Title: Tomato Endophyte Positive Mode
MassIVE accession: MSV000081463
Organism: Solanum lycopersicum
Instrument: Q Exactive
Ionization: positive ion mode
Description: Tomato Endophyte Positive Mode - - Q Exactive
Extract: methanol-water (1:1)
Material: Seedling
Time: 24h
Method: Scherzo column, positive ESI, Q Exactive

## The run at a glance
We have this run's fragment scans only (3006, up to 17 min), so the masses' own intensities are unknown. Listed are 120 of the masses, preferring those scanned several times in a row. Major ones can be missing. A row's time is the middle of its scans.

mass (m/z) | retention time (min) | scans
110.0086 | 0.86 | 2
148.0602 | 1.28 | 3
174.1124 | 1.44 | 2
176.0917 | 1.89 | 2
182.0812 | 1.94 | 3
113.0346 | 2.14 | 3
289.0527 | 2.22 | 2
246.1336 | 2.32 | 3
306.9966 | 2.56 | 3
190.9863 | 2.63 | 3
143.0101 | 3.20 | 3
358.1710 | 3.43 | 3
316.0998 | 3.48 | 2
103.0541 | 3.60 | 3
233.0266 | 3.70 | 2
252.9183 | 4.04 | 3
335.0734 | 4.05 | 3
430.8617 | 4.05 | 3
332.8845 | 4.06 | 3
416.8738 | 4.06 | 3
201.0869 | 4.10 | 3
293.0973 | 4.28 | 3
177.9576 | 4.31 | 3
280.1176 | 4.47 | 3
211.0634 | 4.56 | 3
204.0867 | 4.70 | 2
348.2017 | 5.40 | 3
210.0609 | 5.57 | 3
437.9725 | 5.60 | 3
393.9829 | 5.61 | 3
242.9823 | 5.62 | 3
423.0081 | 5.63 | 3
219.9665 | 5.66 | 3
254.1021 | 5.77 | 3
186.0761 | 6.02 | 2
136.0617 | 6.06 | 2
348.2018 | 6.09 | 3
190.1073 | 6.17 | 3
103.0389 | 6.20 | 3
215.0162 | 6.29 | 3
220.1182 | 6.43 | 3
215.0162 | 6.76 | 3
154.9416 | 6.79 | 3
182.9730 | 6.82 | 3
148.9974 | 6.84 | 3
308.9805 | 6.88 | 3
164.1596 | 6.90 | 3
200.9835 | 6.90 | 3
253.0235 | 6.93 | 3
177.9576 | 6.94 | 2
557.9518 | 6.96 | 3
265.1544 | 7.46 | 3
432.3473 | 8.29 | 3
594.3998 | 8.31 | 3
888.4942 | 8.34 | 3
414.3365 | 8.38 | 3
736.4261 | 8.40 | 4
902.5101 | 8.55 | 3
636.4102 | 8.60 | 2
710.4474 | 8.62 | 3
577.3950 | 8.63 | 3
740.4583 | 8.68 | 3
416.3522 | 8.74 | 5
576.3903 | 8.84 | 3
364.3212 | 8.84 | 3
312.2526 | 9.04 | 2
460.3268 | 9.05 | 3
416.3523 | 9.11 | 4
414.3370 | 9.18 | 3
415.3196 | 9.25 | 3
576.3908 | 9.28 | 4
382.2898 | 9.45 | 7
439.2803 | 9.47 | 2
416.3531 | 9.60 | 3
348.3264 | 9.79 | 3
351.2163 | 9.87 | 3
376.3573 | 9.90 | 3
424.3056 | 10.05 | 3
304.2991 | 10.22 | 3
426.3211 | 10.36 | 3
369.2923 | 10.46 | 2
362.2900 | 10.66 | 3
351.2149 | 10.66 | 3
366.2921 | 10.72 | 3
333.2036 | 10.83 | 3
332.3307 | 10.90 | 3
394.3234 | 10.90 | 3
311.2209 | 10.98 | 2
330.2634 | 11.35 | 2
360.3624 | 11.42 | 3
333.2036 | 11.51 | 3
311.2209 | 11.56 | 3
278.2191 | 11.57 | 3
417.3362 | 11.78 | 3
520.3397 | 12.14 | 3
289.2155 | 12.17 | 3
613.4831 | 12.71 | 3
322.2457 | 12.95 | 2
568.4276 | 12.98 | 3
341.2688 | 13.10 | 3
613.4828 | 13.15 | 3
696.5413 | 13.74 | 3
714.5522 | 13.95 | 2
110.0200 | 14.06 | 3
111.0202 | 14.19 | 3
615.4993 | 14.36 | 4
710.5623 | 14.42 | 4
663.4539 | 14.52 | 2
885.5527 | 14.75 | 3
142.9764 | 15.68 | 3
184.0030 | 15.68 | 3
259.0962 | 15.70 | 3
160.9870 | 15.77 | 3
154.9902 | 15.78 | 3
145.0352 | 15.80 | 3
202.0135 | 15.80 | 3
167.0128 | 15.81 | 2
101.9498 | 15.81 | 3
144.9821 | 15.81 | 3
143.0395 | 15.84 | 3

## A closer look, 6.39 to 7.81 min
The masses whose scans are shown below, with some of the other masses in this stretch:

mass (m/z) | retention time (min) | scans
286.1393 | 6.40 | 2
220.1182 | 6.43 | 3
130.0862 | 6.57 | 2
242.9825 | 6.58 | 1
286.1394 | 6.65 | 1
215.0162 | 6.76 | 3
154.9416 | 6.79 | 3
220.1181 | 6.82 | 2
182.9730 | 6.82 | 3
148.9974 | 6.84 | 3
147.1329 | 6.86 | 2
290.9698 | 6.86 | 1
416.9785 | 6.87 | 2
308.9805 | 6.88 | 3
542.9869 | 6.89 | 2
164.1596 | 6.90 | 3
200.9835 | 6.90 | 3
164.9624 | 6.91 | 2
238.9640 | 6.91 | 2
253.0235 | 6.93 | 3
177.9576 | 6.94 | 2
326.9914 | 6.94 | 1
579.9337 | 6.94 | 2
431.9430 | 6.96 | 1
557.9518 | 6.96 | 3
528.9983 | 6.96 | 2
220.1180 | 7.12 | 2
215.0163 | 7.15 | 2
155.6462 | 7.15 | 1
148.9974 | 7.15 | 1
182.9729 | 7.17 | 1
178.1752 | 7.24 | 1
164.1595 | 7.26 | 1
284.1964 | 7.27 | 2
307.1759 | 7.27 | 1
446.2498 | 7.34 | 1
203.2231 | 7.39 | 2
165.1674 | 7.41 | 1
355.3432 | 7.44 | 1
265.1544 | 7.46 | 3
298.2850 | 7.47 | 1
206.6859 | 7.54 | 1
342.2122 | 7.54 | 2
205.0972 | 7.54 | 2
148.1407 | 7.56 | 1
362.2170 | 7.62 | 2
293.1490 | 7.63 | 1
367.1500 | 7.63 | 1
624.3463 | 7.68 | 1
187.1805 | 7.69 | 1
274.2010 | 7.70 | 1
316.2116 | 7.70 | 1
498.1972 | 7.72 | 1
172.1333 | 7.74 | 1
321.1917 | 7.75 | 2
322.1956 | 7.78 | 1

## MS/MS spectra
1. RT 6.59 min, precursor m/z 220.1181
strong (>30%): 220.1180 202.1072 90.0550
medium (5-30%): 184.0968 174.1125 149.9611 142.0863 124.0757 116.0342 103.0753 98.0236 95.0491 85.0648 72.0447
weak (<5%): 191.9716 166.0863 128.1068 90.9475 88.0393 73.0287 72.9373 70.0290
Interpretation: Neutral formula C9H17NO5 ([M+H]+); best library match pantothenic acid, SMILES CC(C)(CO)C(O)C(=O)NCCC(=O)O. (Organic oxygen compounds / Organooxygen compounds).
Assigned peaks: 70.0290: C3H4NO+; 72.0447: C3H6NO+; 73.0287: C3H5O2+; 85.0648: C5H9O+; 90.0550: C3H8NO2+; 95.0491: C6H7O+; 98.0236: C4H4NO2+; 103.0753: C5H11O2+ from *C(O)C(C)(C)CO; 116.0342: C4H6NO3+ from *C(=O)NCCC(=O)O; 124.0757: C7H10NO+; 142.0863: C7H12NO2+ (C2H6O3 lost); 166.0863: C9H12NO2+ (3 H2O lost); 174.1125: C8H16NO3+ (CH2O2 lost); 184.0968: C9H14NO3+ (2 H2O lost); 202.1072: C9H16NO4+ (H2O lost); 220.1180: C9H18NO5+ precursor

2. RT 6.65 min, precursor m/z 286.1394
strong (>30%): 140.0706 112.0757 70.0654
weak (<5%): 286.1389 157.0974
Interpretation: Ion C12H20N3O5+, likely [M+H]+ of C12H19N3O5; structure open. (p = 1.00). Likely class: Carboxylic acids and derivatives.
Chance of each structure for C12H19N3O5 [M+H]+: 0.15 CC(=O)N1CCCC1C(=O)NC(CCC(N)=O)C(=O)O (in silico); 0.85 other
Assigned peaks: 70.0654: C4H8N+; 112.0757: C6H10NO+; 140.0706: C7H10NO2+; 157.0974: C7H13N2O2+; 286.1389: C12H20N3O5+ precursor

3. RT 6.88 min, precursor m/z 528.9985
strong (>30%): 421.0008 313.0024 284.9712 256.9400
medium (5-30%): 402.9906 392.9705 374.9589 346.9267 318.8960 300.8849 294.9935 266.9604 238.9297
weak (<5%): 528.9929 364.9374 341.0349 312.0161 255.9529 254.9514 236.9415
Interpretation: Reads as inorganic or metal-containing ion. (p = 0.80)

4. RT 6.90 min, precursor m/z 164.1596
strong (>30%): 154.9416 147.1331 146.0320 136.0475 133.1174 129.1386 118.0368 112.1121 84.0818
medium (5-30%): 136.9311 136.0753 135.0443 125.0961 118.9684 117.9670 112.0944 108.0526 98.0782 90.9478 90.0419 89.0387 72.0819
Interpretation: Mass differences fit NH3 to 147.1331, CH5N to 133.1174.

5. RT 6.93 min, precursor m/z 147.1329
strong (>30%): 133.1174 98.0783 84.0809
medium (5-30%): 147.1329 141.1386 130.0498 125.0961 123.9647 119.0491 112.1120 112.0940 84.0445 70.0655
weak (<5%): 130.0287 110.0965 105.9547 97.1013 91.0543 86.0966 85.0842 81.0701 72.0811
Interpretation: Unknown.

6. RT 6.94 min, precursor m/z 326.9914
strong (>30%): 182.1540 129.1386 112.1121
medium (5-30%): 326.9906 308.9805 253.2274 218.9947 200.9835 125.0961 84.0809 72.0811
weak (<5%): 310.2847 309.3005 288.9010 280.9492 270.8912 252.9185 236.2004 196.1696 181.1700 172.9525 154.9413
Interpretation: Reads as inorganic or metal-containing ion. (p = 0.80)

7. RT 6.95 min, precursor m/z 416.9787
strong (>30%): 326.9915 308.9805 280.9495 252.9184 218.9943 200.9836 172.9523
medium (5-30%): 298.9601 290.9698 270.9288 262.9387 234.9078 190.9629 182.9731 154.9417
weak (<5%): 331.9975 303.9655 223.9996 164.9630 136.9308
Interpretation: Reads as inorganic or metal-containing ion. (p = 0.80)

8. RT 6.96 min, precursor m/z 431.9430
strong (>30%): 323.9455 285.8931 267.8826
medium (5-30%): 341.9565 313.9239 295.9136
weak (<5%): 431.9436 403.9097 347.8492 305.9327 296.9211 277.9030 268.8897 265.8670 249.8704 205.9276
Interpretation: Reads as inorganic or metal-containing ion. (p = 0.80)

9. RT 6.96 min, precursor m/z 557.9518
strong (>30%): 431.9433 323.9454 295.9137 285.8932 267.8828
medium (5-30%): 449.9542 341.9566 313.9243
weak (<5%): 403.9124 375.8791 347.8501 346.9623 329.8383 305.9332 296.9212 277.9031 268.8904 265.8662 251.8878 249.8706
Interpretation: Reads as inorganic or metal-containing ion. (p = 0.80)

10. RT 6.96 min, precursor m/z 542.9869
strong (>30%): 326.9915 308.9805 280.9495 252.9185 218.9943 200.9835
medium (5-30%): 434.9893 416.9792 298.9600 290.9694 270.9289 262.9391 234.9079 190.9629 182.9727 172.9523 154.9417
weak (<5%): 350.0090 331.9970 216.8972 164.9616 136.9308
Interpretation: Reads as inorganic or metal-containing ion. (p = 0.80)

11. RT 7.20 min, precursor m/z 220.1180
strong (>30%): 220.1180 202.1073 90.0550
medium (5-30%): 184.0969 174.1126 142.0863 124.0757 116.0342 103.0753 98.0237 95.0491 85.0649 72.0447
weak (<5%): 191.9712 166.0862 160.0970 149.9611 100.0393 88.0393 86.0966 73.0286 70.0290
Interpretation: C9H17NO5, seen as [M+H]+. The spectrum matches pantothenic acid, CC(C)(CO)C(O)C(=O)NCCC(=O)O (MSI level 2). (Organic oxygen compounds / Organooxygen compounds).
Assigned peaks: 70.0290: C3H4NO+; 72.0447: C3H6NO+; 73.0286: C3H5O2+; 85.0649: C5H9O+; 86.0966: C5H12N+; 90.0550: C3H8NO2+; 95.0491: C6H7O+; 98.0237: C4H4NO2+; 100.0393: C4H6NO2+; 103.0753: C5H11O2+ from *C(O)C(C)(C)CO; 116.0342: C4H6NO3+ from *C(=O)NCCC(=O)O; 124.0757: C7H10NO+; 142.0863: C7H12NO2+ (C2H6O3 lost); 160.0970: C7H14NO3+ from *CNC(=O)C(O)C(C)(C)CO; 166.0862: C9H12NO2+ (3 H2O lost); 174.1126: C8H16NO3+ (CH2O2 lost); 184.0969: C9H14NO3+ (2 H2O lost); 202.1073: C9H16NO4+ (H2O lost); 220.1180: C9H18NO5+ precursor

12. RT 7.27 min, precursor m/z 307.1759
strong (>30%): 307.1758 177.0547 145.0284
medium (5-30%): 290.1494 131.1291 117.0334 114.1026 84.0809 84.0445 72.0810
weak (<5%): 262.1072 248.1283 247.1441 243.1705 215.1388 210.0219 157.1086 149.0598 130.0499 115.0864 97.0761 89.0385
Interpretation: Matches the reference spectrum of Feruloyl agmatine. Formula C15H22N4O3, ion [M+H]+, structure Oc1ccc(C=CC(=O)NCCCCN=C(N)N)cc1OC. Belongs to Phenylpropanoids and polyketides / Cinnamic acids and derivatives.
Assigned peaks: 72.0810: C4H10N+; 114.1026: C5H12N3+ from *CCCCN=C(N)N; 131.1291: C5H15N4+ from *NCCCCN=C(N)N; 145.0284: C9H5O2+; 177.0547: C10H9O3+ feruloyl acylium; 307.1758: C15H23N4O3+ precursor

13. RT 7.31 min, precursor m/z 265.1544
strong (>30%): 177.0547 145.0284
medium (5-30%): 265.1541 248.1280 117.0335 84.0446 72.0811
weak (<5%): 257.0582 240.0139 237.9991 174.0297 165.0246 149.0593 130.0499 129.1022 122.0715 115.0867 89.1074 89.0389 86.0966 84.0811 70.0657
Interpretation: [M+H]+ of Feruloylputrescine (C14H20N2O3); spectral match. COc1cc(C=CC(=O)NCCCCN)ccc1O. Compound class: Cinnamic acids and derivatives.
Assigned peaks: 72.0811: C4H10N+ from *CCCCN; 89.1074: C4H13N2+ from *NCCCCN; 115.0867: C5H11N2O+ from *C(=O)NCCCCN; 117.0335: C8H5O+; 145.0284: C9H5O2+; 177.0547: C10H9O3+ feruloyl acylium; 248.1280: C14H18NO3+ (NH3 lost); 265.1541: C14H21N2O3+ precursor

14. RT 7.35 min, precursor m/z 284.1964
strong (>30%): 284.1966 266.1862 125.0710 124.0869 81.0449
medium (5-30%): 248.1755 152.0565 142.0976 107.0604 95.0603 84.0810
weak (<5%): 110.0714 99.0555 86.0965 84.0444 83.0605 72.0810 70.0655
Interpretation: Composition C14H26N3O3+; not identified further. (p = 1.00).
Assigned peaks: 70.0655: C4H8N+; 81.0449: C4H5N2+; 84.0810: C5H10N+; 86.0965: C5H12N+; 95.0603: C5H7N2+; 107.0604: C6H7N2+; 124.0869: C6H10N3+; 125.0710: C6H9N2O+; 142.0976: C6H12N3O+; 248.1755: C14H22N3O+ (2 H2O lost); 266.1862: C14H24N3O2+ (H2O lost); 284.1966: C14H26N3O3+ precursor

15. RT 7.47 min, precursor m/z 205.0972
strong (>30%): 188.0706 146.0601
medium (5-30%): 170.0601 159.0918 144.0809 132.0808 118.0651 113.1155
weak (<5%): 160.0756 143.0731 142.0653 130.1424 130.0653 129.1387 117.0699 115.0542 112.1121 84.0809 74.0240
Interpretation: Tryptophan, C11H12N2O2, [M+H]+, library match (level 2). SMILES NC(Cc1c[nH]c2ccccc12)C(=O)O Could also be O=C(O)CNCc1c[nH]c2ccccc12. Class: Indoles and derivatives.
Assigned peaks: 74.0240: C2H4NO2+; 115.0542: C9H7+ (C2H6N2O2 lost); 117.0699: C9H9+ (C2H4N2O2 lost); 118.0651: C8H8N+ (C3H5NO2 lost); 130.0653: C9H8N+ (C2H5NO2 lost); 132.0808: C9H10N+ (C2H3NO2 lost); 142.0653: C10H8N+ (CH5NO2 lost); 144.0809: C10H10N+ (CH3NO2 lost); 146.0601: C9H8NO+ (C2H5NO lost); 159.0918: C10H11N2+ (CH2O2 lost); 160.0756: C10H10NO+ (CH3NO lost); 170.0601: C11H8NO+ (H2O + NH3 lost); 188.0706: C11H10NO2+ (NH3 lost)

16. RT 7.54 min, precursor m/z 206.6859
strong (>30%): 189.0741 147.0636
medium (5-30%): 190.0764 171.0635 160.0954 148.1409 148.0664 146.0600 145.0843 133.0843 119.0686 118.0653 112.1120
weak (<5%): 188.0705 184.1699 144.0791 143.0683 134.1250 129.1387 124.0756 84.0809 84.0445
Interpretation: Unknown.

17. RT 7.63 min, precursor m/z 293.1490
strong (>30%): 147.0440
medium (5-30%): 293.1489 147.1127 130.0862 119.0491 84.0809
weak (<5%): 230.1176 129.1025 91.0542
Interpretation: Ion C15H21N2O4+, likely [M+H]+ of C15H20N2O4; structure open. (p = 1.00). Likely class: Cinnamic acids and derivatives.
Chance of each structure for C15H20N2O4 [M+H]+: 0.25 NC(CCCCNC(=O)C=Cc1ccc(O)cc1)C(=O)O (in silico); 0.75 other
Assigned peaks: 84.0809: C5H10N+; 119.0491: C8H7O+; 130.0862: C6H12NO2+; 147.0440: C9H7O2+; 147.1127: C6H15N2O2+; 293.1489: C15H21N2O4+ precursor

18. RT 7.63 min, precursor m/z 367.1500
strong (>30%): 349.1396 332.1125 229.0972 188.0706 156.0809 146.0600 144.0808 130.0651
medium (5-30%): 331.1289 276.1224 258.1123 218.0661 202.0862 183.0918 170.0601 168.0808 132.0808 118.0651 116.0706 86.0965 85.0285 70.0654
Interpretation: Tentative: 1-beta-D-Glucopyranosyl-L-tryptophan (C17H22N2O7, [M+H]+), NC(Cc1cn(C2OC(CO)C(O)C(O)C2O)c2ccccc12)C(=O)O, or a close isomer. Compound class: Nucleoside and nucleotide analogues.
Assigned peaks: 85.0285: C4H5O2+; 118.0651: C8H8N+; 130.0651: C9H8N+; 132.0808: C9H10N+; 144.0808: C10H10N+; 146.0600: C9H8NO+; 156.0809: C11H10N+; 168.0808: C12H10N+; 170.0601: C11H8NO+; 183.0918: C12H11N2+; 188.0706: C11H10NO2+; 202.0862: C12H12NO2+; 218.0661: C8H12NO6+; 229.0972: C13H13N2O2+; 258.1123: C15H16NO3+; 276.1224: C15H18NO4+ (C2H5NO3 lost); 332.1125: C17H18NO6+ (H2O + NH3 lost)

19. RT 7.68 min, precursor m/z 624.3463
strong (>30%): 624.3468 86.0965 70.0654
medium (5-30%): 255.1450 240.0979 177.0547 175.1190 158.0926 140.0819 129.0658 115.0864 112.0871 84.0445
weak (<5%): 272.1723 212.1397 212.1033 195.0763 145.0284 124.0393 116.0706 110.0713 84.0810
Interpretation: Low-mass fragments fit 158.0926 C6H12N3O2+, 140.0819 C6H10N3O+, 129.0658 C5H9N2O2+, 124.0393 C6H6NO2+, 116.0706 C5H10NO2+, 115.0864 C5H11N2O+, 112.0871 C5H10N3+, 110.0713 C5H8N3+, 86.0965 C5H12N+, 84.0445 C4H6NO+, 70.0654 C4H8N+. Possible markers: 86.0965 (leucine or isoleucine immonium), 84.0445 (glutamate or glutamine fragment), 70.0654 (proline immonium).

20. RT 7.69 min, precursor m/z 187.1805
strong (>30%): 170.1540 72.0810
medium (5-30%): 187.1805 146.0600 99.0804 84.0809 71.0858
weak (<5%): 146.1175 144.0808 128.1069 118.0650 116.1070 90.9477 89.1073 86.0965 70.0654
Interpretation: C10H22N2O, seen as [M+H]+. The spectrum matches putrescine-C6:0, CCCCCC(=O)NCCCCN (MSI level 2).
Assigned peaks: 71.0858: C5H11+ from *CCCCC; 72.0810: C4H10N+ from *CCCCN; 89.1073: C4H13N2+ from *NCCCCN; 99.0804: C6H11O+ from *C(=O)CCCCC; 116.1070: C6H14NO+ from *NC(=O)CCCCC; 128.1069: C7H14NO+ from *CNC(=O)CCCCC; 170.1540: C10H20NO+ (NH3 lost); 187.1805: C10H23N2O+ precursor

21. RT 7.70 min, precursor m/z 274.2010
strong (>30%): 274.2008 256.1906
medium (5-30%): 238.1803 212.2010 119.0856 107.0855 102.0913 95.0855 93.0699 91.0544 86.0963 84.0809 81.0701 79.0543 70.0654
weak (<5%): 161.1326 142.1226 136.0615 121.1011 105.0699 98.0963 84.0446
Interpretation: Ion C14H28NO4+, likely [M+H]+ of C14H27NO4; structure open. (p = 0.80).
Chance of each structure for C14H27NO4 [M+H]+: 0.15 CC1NC(CCCCCC(O)CC(=O)O)CCC1O (in silico); 0.85 other
Assigned peaks: 70.0654: C4H8N+; 79.0543: C6H7+; 81.0701: C6H9+; 84.0446: C4H6NO+; 84.0809: C5H10N+; 86.0963: C5H12N+; 91.0544: C7H7+; 93.0699: C7H9+; 95.0855: C7H11+; 98.0963: C6H12N+; 102.0913: C5H12NO+; 105.0699: C8H9+; 107.0855: C8H11+; 119.0856: C9H11+; 121.1011: C9H13+; 142.1226: C8H16NO+; 161.1326: C12H17+; 212.2010: C13H26NO+ (CH2O3 lost); 238.1803: C14H24NO2+ (2 H2O lost); 256.1906: C14H26NO3+ (H2O lost); 274.2008: C14H28NO4+ precursor

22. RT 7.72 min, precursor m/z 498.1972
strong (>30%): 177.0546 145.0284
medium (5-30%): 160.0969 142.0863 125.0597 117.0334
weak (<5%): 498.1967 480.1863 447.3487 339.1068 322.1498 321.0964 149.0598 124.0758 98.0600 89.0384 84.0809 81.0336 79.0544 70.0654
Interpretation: Composition C23H32NO11+; not identified further. (p = 0.95). Likely class: Cinnamic acids and derivatives.
Assigned peaks: 117.0334: C8H5O+; 125.0597: C7H9O2+; 142.0863: C7H12NO2+; 145.0284: C9H5O2+; 160.0969: C7H14NO3+; 177.0546: C10H9O3+; 498.1967: C23H32NO11+ precursor

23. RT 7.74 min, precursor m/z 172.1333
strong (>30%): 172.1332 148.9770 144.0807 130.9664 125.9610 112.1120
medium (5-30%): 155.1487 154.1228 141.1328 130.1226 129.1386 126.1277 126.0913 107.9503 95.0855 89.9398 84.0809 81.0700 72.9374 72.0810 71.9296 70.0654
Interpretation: Composition C9H18NO2+; not identified further. Another ion of the same compound would help confirm this. Much of the strong signal is not assigned to this ion.

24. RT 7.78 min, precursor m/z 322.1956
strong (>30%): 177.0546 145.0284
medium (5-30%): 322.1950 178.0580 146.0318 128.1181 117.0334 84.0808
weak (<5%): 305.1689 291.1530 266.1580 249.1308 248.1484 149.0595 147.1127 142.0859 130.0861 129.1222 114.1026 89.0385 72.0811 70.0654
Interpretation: Low-mass fragments fit 128.1181 C6H14N3+, 84.0808 C5H10N+.

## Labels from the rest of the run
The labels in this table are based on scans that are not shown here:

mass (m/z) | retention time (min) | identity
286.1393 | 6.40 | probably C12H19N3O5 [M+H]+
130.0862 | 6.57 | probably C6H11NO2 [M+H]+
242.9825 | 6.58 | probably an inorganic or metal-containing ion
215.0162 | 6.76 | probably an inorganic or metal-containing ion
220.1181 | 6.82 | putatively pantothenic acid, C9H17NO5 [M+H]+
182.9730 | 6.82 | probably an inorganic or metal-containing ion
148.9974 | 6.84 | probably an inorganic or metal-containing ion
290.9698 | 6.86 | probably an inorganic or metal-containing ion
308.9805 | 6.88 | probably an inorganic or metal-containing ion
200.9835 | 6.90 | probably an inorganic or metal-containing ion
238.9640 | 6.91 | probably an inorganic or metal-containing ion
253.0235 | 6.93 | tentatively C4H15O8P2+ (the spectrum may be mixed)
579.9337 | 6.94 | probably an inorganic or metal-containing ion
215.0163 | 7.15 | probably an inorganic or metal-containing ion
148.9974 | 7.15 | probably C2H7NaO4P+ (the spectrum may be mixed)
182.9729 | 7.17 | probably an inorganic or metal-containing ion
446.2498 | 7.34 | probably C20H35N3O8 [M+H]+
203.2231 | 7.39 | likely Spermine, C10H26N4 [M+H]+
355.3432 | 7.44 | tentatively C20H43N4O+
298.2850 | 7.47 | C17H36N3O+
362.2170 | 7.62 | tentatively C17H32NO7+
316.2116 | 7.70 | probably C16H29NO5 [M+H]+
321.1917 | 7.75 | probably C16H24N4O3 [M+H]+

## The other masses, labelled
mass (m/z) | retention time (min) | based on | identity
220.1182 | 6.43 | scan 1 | putatively pantothenic acid, C9H17NO5 [M+H]+
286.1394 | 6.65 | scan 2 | probably C12H19N3O5 [M+H]+
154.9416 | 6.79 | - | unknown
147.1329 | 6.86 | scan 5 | unknown
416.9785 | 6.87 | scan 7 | probably an inorganic or metal-containing ion
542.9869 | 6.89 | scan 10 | probably an inorganic or metal-containing ion
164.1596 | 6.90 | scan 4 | unknown
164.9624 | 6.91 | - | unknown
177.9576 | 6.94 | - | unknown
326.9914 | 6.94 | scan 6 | probably an inorganic or metal-containing ion
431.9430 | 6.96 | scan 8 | probably an inorganic or metal-containing ion
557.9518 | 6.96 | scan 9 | probably an inorganic or metal-containing ion
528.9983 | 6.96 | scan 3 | probably an inorganic or metal-containing ion
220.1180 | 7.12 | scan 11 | putatively pantothenic acid, C9H17NO5 [M+H]+
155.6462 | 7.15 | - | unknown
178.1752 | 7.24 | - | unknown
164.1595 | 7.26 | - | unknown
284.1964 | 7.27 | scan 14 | C14H26N3O3+
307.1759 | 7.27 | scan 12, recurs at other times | putatively Feruloyl agmatine, C15H22N4O3 [M+H]+ (perhaps background, or a peak's tail)
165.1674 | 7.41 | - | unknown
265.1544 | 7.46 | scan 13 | putatively Feruloylputrescine, C14H20N2O3 [M+H]+
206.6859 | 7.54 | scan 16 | unknown
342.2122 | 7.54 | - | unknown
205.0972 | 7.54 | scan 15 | putatively Tryptophan or an isomer, C11H12N2O2 [M+H]+
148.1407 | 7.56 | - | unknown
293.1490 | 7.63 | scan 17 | probably C15H20N2O4 [M+H]+
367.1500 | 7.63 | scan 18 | tentatively 1-beta-D-Glucopyranosyl-L-tryptophan or an isomer, C17H22N2O7 [M+H]+
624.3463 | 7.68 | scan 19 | unknown
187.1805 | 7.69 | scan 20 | putatively putrescine-C6:0, C10H22N2O [M+H]+
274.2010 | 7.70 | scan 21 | probably C14H27NO4 [M+H]+
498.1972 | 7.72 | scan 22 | C23H32NO11+
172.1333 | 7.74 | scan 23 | probably C9H18NO2+ (the spectrum may be mixed)
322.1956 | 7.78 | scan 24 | unknown